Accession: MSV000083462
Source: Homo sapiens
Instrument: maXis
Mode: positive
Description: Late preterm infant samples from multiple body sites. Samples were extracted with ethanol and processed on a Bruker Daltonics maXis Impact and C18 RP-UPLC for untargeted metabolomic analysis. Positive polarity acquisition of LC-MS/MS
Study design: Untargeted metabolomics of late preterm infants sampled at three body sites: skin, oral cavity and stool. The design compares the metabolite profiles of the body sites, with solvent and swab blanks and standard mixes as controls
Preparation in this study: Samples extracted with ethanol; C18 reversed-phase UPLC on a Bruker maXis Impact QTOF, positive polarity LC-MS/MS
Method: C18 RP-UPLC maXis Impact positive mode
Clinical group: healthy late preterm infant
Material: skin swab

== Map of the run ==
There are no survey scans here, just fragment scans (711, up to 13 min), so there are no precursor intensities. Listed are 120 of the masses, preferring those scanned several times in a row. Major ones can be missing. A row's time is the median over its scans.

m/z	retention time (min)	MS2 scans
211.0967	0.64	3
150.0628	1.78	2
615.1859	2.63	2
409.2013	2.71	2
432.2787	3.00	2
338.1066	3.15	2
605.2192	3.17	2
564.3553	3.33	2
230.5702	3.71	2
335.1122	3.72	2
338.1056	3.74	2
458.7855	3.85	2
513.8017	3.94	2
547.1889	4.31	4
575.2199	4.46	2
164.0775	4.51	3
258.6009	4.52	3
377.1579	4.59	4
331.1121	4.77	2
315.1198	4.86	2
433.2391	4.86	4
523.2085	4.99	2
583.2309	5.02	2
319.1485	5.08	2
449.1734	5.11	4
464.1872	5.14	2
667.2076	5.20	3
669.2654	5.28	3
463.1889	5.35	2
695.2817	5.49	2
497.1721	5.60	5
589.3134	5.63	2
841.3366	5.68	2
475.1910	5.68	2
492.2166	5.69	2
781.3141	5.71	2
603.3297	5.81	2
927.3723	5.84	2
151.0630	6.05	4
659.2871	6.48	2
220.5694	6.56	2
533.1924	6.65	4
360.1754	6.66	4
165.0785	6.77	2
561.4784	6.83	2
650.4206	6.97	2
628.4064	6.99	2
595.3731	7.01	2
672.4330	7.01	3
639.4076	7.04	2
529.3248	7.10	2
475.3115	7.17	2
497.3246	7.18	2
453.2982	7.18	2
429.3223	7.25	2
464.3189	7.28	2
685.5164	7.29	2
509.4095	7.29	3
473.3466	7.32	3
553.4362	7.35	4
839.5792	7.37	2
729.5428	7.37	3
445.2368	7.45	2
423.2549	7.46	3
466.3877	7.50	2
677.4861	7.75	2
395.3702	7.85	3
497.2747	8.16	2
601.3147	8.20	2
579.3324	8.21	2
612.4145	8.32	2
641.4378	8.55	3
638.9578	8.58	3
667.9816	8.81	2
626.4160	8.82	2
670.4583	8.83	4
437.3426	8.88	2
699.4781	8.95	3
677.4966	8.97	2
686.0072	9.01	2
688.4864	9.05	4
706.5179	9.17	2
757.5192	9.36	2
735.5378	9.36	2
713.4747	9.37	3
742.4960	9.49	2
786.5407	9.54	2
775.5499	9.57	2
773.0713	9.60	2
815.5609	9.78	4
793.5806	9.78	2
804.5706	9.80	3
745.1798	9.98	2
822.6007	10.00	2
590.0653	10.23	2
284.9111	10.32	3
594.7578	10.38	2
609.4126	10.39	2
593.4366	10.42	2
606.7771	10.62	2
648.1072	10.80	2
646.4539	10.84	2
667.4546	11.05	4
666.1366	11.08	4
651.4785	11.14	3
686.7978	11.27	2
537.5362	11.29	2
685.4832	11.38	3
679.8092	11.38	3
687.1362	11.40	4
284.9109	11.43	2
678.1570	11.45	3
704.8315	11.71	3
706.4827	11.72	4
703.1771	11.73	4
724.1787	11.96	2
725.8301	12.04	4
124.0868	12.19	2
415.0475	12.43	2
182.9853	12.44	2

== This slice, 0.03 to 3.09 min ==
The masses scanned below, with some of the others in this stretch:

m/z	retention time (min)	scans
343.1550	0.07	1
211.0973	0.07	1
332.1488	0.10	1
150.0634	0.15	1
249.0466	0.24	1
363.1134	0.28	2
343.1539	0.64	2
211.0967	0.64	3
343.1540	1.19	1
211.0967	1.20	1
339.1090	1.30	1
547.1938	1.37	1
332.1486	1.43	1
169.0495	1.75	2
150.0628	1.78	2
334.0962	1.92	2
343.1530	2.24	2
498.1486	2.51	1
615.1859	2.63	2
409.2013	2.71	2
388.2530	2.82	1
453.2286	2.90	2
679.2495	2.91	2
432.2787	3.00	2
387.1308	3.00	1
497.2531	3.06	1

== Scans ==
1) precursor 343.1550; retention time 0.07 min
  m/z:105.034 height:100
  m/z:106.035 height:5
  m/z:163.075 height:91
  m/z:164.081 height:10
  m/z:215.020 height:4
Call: [M+H]+ of C20H22O5; best candidate, uncertain: Di(propylene glycol) dibenzoate, CC(COCC(C)OC(=O)c1ccccc1)OC(=O)c1ccccc1. Likely class: Benzene and substituted derivatives.
Assigned peaks:
- 105.034 C7H5O+
- 163.075 C10H11O2+
Possible structures for C20H22O5 [M+H]+ (probability):
- Di(propylene glycol) dibenzoate, CC(COCC(C)OC(=O)c1ccccc1)OC(=O)c1ccccc1 (0.61)
- 2-(2-benzoyloxypropoxy)propyl benzoate, CC(COC(=O)c1ccccc1)OCC(C)OC(=O)c1ccccc1 (0.11)
- 3-(3-benzoyloxypropoxy)propyl benzoate, O=C(OCCCOCCCOC(=O)c1ccccc1)c1ccccc1 (0.10)
- 2-(1-benzoyloxypropan-2-yloxy)propyl benzoate, CC(COC(=O)c1ccccc1)OC(C)COC(=O)c1ccccc1 (0.09)
- not listed (0.09)

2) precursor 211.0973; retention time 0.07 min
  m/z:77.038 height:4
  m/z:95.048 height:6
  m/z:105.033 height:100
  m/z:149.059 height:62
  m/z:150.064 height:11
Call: Likely 2-(2-Hydroxyethoxy)ethyl benzoate, O=C(OCCOCCO)c1ccccc1 (C11H14O4, [M+H]+). Likely class: Benzene and substituted derivatives.
Assigned peaks:
- 77.038 C6H5+ phenyl
- 95.048 C6H7O+
- 105.033 C7H5O+ benzoyl
- 149.059 C9H9O2+ (loss of C2H6O2)
Possible structures for C11H14O4 [M+H]+ (probability):
- 2-(2-Hydroxyethoxy)ethyl benzoate, O=C(OCCOCCO)c1ccccc1 (0.76)
- not listed (0.24)

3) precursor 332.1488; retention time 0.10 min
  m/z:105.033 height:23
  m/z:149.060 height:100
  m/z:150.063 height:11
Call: Diethylene glycol dibenzoate, O=C(OCCOCCOC(=O)c1ccccc1)c1ccccc1; C18H18O5, [M+NH4]+. No standard was run. Likely class: Benzene and substituted derivatives.
Assigned peaks:
- 105.033 C7H5O+ benzoyl
- 149.060 C9H9O2+
Possible structures for C18H18O5 [M+NH4]+ (probability):
- Diethylene glycol dibenzoate, O=C(OCCOCCOC(=O)c1ccccc1)c1ccccc1 (0.97)
- not listed (0.03)

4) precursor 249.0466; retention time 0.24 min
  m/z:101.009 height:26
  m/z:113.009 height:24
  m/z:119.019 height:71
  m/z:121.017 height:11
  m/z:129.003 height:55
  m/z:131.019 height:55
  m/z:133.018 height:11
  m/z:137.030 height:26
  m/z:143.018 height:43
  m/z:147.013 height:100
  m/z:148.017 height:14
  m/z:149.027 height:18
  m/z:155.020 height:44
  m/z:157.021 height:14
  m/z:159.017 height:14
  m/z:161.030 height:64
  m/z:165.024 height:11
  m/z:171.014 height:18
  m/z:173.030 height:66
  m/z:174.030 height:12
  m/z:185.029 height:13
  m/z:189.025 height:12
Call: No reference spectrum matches. No confident formula. Losses from the precursor: C2H4O2 to 189.025, CH2O2 + H2O to 185.029.

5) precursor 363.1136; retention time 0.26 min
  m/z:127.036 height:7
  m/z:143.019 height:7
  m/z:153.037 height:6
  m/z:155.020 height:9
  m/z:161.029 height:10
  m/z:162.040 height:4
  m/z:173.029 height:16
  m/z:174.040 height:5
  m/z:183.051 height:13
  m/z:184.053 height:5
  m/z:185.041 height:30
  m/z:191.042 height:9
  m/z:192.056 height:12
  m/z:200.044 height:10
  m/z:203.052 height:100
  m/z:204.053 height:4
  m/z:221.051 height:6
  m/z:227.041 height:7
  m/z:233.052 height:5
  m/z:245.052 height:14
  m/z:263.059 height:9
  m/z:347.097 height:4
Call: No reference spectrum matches. Ranked ion formulas (unconfirmed): C16H19N4O4S+, score 0.23. Losses from the precursor: C6H12O6 to 183.051.

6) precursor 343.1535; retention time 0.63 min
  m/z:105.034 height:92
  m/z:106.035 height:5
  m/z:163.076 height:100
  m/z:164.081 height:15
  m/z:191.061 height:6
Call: [M+H]+ of C20H22O5; best candidate, uncertain: Di(propylene glycol) dibenzoate, CC(COCC(C)OC(=O)c1ccccc1)OC(=O)c1ccccc1. Likely class: Benzene and substituted derivatives.
Assigned peaks:
- 105.034 C7H5O+
- 163.076 C10H11O2+
Possible structures for C20H22O5 [M+H]+ (probability):
- Di(propylene glycol) dibenzoate, CC(COCC(C)OC(=O)c1ccccc1)OC(=O)c1ccccc1 (0.61)
- 2-(2-benzoyloxypropoxy)propyl benzoate, CC(COC(=O)c1ccccc1)OCC(C)OC(=O)c1ccccc1 (0.11)
- 3-(3-benzoyloxypropoxy)propyl benzoate, O=C(OCCCOCCCOC(=O)c1ccccc1)c1ccccc1 (0.10)
- 2-(1-benzoyloxypropan-2-yloxy)propyl benzoate, CC(COC(=O)c1ccccc1)OC(C)COC(=O)c1ccccc1 (0.09)
- not listed (0.09)

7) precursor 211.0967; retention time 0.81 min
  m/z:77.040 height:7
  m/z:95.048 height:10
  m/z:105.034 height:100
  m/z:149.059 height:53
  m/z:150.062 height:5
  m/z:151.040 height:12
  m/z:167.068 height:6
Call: Likely 2-(2-Hydroxyethoxy)ethyl benzoate, O=C(OCCOCCO)c1ccccc1 (C11H14O4, [M+H]+). Likely class: Benzene and substituted derivatives.
Assigned peaks:
- 77.040 C6H5+ phenyl
- 95.048 C6H7O+
- 105.034 C7H5O+ benzoyl
- 149.059 C9H9O2+ (loss of C2H6O2)
- 151.040 C8H7O3+ (loss of C3H8O)
Possible structures for C11H14O4 [M+H]+ (probability):
- 2-(2-Hydroxyethoxy)ethyl benzoate, O=C(OCCOCCO)c1ccccc1 (0.74)
- not listed (0.26)

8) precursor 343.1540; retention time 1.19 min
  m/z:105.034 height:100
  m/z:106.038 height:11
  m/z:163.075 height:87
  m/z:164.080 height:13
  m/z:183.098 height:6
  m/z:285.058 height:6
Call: [M+H]+ of C20H22O5; best candidate, uncertain: Di(propylene glycol) dibenzoate, CC(COCC(C)OC(=O)c1ccccc1)OC(=O)c1ccccc1. Likely class: Benzene and substituted derivatives.
Assigned peaks:
- 105.034 C7H5O+
- 163.075 C10H11O2+
Possible structures for C20H22O5 [M+H]+ (probability):
- Di(propylene glycol) dibenzoate, CC(COCC(C)OC(=O)c1ccccc1)OC(=O)c1ccccc1 (0.60)
- 2-(2-benzoyloxypropoxy)propyl benzoate, CC(COC(=O)c1ccccc1)OCC(C)OC(=O)c1ccccc1 (0.11)
- 3-(3-benzoyloxypropoxy)propyl benzoate, O=C(OCCCOCCCOC(=O)c1ccccc1)c1ccccc1 (0.10)
- 2-(1-benzoyloxypropan-2-yloxy)propyl benzoate, CC(COC(=O)c1ccccc1)OC(C)COC(=O)c1ccccc1 (0.09)
- not listed (0.10)

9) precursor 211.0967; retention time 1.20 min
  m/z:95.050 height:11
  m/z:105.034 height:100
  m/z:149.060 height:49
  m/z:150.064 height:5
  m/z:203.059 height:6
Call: Likely 2-(2-Hydroxyethoxy)ethyl benzoate, O=C(OCCOCCO)c1ccccc1 (C11H14O4, [M+H]+). Likely class: Benzene and substituted derivatives.
Assigned peaks:
- 95.050 C6H7O+
- 105.034 C7H5O+ benzoyl
- 149.060 C9H9O2+ (loss of C2H6O2)
Possible structures for C11H14O4 [M+H]+ (probability):
- 2-(2-Hydroxyethoxy)ethyl benzoate, O=C(OCCOCCO)c1ccccc1 (0.75)
- not listed (0.25)

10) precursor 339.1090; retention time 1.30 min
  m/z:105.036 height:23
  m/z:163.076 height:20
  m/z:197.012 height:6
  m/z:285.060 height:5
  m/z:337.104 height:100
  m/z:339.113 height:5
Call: [M+Na]+ of C18H18O5; best candidate, uncertain: Diethylene glycol dibenzoate, O=C(OCCOCCOC(=O)c1ccccc1)c1ccccc1. What was isolated is the M+2 isotope of that ion.

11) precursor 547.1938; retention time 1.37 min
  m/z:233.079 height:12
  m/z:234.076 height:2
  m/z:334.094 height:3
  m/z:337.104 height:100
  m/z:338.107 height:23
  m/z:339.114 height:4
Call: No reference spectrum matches. Ranked ion formulas (unconfirmed): C26H31N2O11+, score 0.10.

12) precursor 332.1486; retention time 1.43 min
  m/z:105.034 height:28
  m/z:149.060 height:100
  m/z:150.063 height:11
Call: Diethylene glycol dibenzoate, O=C(OCCOCCOC(=O)c1ccccc1)c1ccccc1; C18H18O5, [M+NH4]+. No standard was run. Likely class: Benzene and substituted derivatives.
Assigned peaks:
- 105.034 C7H5O+ benzoyl
- 149.060 C9H9O2+
Possible structures for C18H18O5 [M+NH4]+ (probability):
- Diethylene glycol dibenzoate, O=C(OCCOCCOC(=O)c1ccccc1)c1ccccc1 (0.97)
- not listed (0.03)

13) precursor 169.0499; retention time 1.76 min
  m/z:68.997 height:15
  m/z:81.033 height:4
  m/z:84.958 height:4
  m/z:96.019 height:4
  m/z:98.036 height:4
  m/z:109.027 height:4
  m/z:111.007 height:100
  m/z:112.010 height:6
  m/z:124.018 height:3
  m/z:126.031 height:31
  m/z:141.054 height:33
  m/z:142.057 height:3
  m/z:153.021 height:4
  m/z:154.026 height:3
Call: [M+H]+ of C8H8O4; best candidate, uncertain: 2,6-Dimethoxyquinone, COC1=CC(=O)C=C(OC)C1=O. Likely class: Organooxygen compounds.
Assigned peaks:
- 68.997 C3HO2+
- 109.027 C6H5O2+ (loss of C2H4O2)
- 111.007 C5H3O3+ (loss of C3H6O)
- 141.054 C7H9O3+ (loss of CO)
Possible structures for C8H8O4 [M+H]+ (probability):
- 2,6-Dimethoxyquinone, COC1=CC(=O)C=C(OC)C1=O (0.60)
- 2,5-Dimethoxy-1,4-benzoquinone, COC1=CC(=O)C(OC)=CC1=O (0.14)
- 4,5-dimethoxycyclohexa-3,5-diene-1,2-dione, COC1=CC(=O)C(=O)C=C1OC (0.05)
- 3,5-dimethoxycyclohexa-3,5-diene-1,2-dione, COC1=CC(=O)C(=O)C(OC)=C1 (0.04)
- not listed (0.17)

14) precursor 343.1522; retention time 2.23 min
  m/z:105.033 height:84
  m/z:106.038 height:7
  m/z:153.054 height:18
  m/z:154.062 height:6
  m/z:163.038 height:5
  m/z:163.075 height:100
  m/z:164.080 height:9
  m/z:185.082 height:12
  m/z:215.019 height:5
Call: [M+H]+ of C20H22O5; best candidate, uncertain: Di(propylene glycol) dibenzoate, CC(COCC(C)OC(=O)c1ccccc1)OC(=O)c1ccccc1. Likely class: Benzene and substituted derivatives.
Assigned peaks:
- 105.033 C7H5O+
- 153.054 C8H9O3+
- 163.038 C9H7O3+
- 163.075 C10H11O2+
- 185.082 C9H13O4+
Possible structures for C20H22O5 [M+H]+ (probability):
- Di(propylene glycol) dibenzoate, CC(COCC(C)OC(=O)c1ccccc1)OC(=O)c1ccccc1 (0.60)
- 2-(2-benzoyloxypropoxy)propyl benzoate, CC(COC(=O)c1ccccc1)OCC(C)OC(=O)c1ccccc1 (0.11)
- 3-(3-benzoyloxypropoxy)propyl benzoate, O=C(OCCCOCCCOC(=O)c1ccccc1)c1ccccc1 (0.10)
- 2-(1-benzoyloxypropan-2-yloxy)propyl benzoate, CC(COC(=O)c1ccccc1)OC(C)COC(=O)c1ccccc1 (0.09)
- not listed (0.10)

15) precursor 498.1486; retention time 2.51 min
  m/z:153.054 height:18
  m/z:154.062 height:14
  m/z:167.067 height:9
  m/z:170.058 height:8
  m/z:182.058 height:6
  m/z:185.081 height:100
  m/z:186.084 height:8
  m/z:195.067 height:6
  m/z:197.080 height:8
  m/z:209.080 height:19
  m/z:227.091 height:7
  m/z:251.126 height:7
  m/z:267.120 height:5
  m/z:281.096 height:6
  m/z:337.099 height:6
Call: Ion formula probably C19H29N3NaO9S+. This ion alone may not settle the call.

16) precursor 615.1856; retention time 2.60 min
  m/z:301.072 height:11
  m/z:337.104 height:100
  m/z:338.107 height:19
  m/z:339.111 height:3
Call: Ion formula probably C26H40NaO11S2+. This ion alone may not settle the call.

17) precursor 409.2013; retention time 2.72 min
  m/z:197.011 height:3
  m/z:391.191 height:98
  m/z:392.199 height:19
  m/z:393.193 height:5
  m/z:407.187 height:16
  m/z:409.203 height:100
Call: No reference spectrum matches. Ranked ion formulas (unconfirmed): C17H33N2O7S+, score 0.14. Losses from the precursor: H2O to 391.191.

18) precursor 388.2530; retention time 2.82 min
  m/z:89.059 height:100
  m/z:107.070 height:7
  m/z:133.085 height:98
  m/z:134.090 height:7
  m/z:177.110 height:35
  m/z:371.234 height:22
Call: Likely Octaethylene glycol, OCCOCCOCCOCCOCCOCCOCCOCCO (C16H34O9, [M+NH4]+). Likely class: Organooxygen compounds.
Assigned peaks:
- 89.059 C4H9O2+
- 107.070 C4H11O3+
- 133.085 C6H13O3+
Possible structures for C16H34O9 [M+NH4]+ (probability):
- Octaethylene glycol, OCCOCCOCCOCCOCCOCCOCCOCCO (0.90)
- not listed (0.10)

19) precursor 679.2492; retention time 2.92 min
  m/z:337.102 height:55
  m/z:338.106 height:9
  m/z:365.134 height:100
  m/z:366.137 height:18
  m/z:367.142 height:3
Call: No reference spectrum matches. Ranked ion formulas (unconfirmed): C29H43O18+, score 0.21.

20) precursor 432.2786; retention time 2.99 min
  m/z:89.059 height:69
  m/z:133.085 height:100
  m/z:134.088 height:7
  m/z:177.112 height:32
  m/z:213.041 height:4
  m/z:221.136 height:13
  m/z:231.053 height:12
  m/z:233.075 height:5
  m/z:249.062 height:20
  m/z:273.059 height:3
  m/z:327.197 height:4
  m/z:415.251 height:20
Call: Likely Nonaethylene glycol, OCCOCCOCCOCCOCCOCCOCCOCCOCCO (C18H38O10, [M+NH4]+). Likely class: Organooxygen compounds.
Assigned peaks:
- 89.059 C4H9O2+
- 133.085 C6H13O3+
- 177.112 C8H17O4+
- 221.136 C17H17+
- 415.251 C18H39O10+ (loss of NH3)
Possible structures for C18H38O10 [M+NH4]+ (probability):
- Nonaethylene glycol, OCCOCCOCCOCCOCCOCCOCCOCCOCCO (0.85)
- not listed (0.15)

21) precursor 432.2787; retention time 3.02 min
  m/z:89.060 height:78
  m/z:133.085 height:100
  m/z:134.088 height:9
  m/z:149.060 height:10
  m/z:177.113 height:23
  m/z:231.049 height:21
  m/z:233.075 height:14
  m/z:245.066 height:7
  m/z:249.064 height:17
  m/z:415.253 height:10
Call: Likely Nonaethylene glycol, OCCOCCOCCOCCOCCOCCOCCOCCOCCO (C18H38O10, [M+NH4]+). Likely class: Organooxygen compounds.
Assigned peaks:
- 89.060 C4H9O2+
- 133.085 C6H13O3+
- 149.060 C9H9O2+
- 177.113 C8H17O4+
- 415.253 C18H39O10+ (loss of NH3)
Possible structures for C18H38O10 [M+NH4]+ (probability):
- Nonaethylene glycol, OCCOCCOCCOCCOCCOCCOCCOCCOCCO (0.85)
- not listed (0.15)

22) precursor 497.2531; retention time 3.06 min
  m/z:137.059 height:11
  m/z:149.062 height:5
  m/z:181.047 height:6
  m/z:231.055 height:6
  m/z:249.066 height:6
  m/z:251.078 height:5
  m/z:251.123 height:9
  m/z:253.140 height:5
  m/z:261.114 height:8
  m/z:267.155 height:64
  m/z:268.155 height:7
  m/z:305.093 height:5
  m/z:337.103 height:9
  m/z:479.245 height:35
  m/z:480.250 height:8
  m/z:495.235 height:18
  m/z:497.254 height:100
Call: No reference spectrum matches. Ranked ion formulas (unconfirmed): C24H37N2O9+, score 0.12. Losses from the precursor: H2O to 479.245.

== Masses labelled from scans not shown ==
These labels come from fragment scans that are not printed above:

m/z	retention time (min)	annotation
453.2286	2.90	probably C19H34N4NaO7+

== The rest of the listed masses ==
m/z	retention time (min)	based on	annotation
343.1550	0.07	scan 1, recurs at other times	tentatively Di(propylene glycol) dibenzoate, C20H22O5 [M+H]+, usually a lab contaminant (perhaps background, or a peak's tail)
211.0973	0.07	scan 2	likely 2-(2-Hydroxyethoxy)ethyl benzoate, C11H14O4 [M+H]+, usually a lab contaminant
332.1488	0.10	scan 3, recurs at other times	Diethylene glycol dibenzoate, C18H18O5 [M+NH4]+, usually a lab contaminant (perhaps background, or a peak's tail)
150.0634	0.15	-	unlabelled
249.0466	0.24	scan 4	unlabelled
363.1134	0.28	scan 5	unlabelled
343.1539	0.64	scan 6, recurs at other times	tentatively Di(propylene glycol) dibenzoate, C20H22O5 [M+H]+, usually a lab contaminant (perhaps background, or a peak's tail)
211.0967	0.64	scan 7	likely 2-(2-Hydroxyethoxy)ethyl benzoate, C11H14O4 [M+H]+, usually a lab contaminant
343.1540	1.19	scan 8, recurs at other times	tentatively Di(propylene glycol) dibenzoate, C20H22O5 [M+H]+, usually a lab contaminant (perhaps background, or a peak's tail)
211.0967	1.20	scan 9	likely 2-(2-Hydroxyethoxy)ethyl benzoate, C11H14O4 [M+H]+, usually a lab contaminant
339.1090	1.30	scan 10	perhaps an isotope peak of C18H18NaO5+
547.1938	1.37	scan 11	unlabelled
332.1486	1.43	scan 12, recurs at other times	Diethylene glycol dibenzoate, C18H18O5 [M+NH4]+, usually a lab contaminant (perhaps background, or a peak's tail)
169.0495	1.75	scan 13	tentatively 2,6-Dimethoxyquinone, C8H8O4 [M+H]+
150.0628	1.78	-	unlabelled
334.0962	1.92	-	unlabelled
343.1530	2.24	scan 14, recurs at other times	tentatively Di(propylene glycol) dibenzoate, C20H22O5 [M+H]+, usually a lab contaminant (perhaps background, or a peak's tail)
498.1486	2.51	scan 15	tentatively C19H29N3NaO9S+
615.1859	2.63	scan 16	tentatively C26H40NaO11S2+
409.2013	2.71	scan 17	unlabelled
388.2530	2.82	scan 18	likely Octaethylene glycol, C16H34O9 [M+NH4]+, usually a lab contaminant
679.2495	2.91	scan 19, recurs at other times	unlabelled (perhaps background, or a peak's tail)
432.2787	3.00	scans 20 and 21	likely Nonaethylene glycol, C18H38O10 [M+NH4]+, usually a lab contaminant
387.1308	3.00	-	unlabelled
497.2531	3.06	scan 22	unlabelled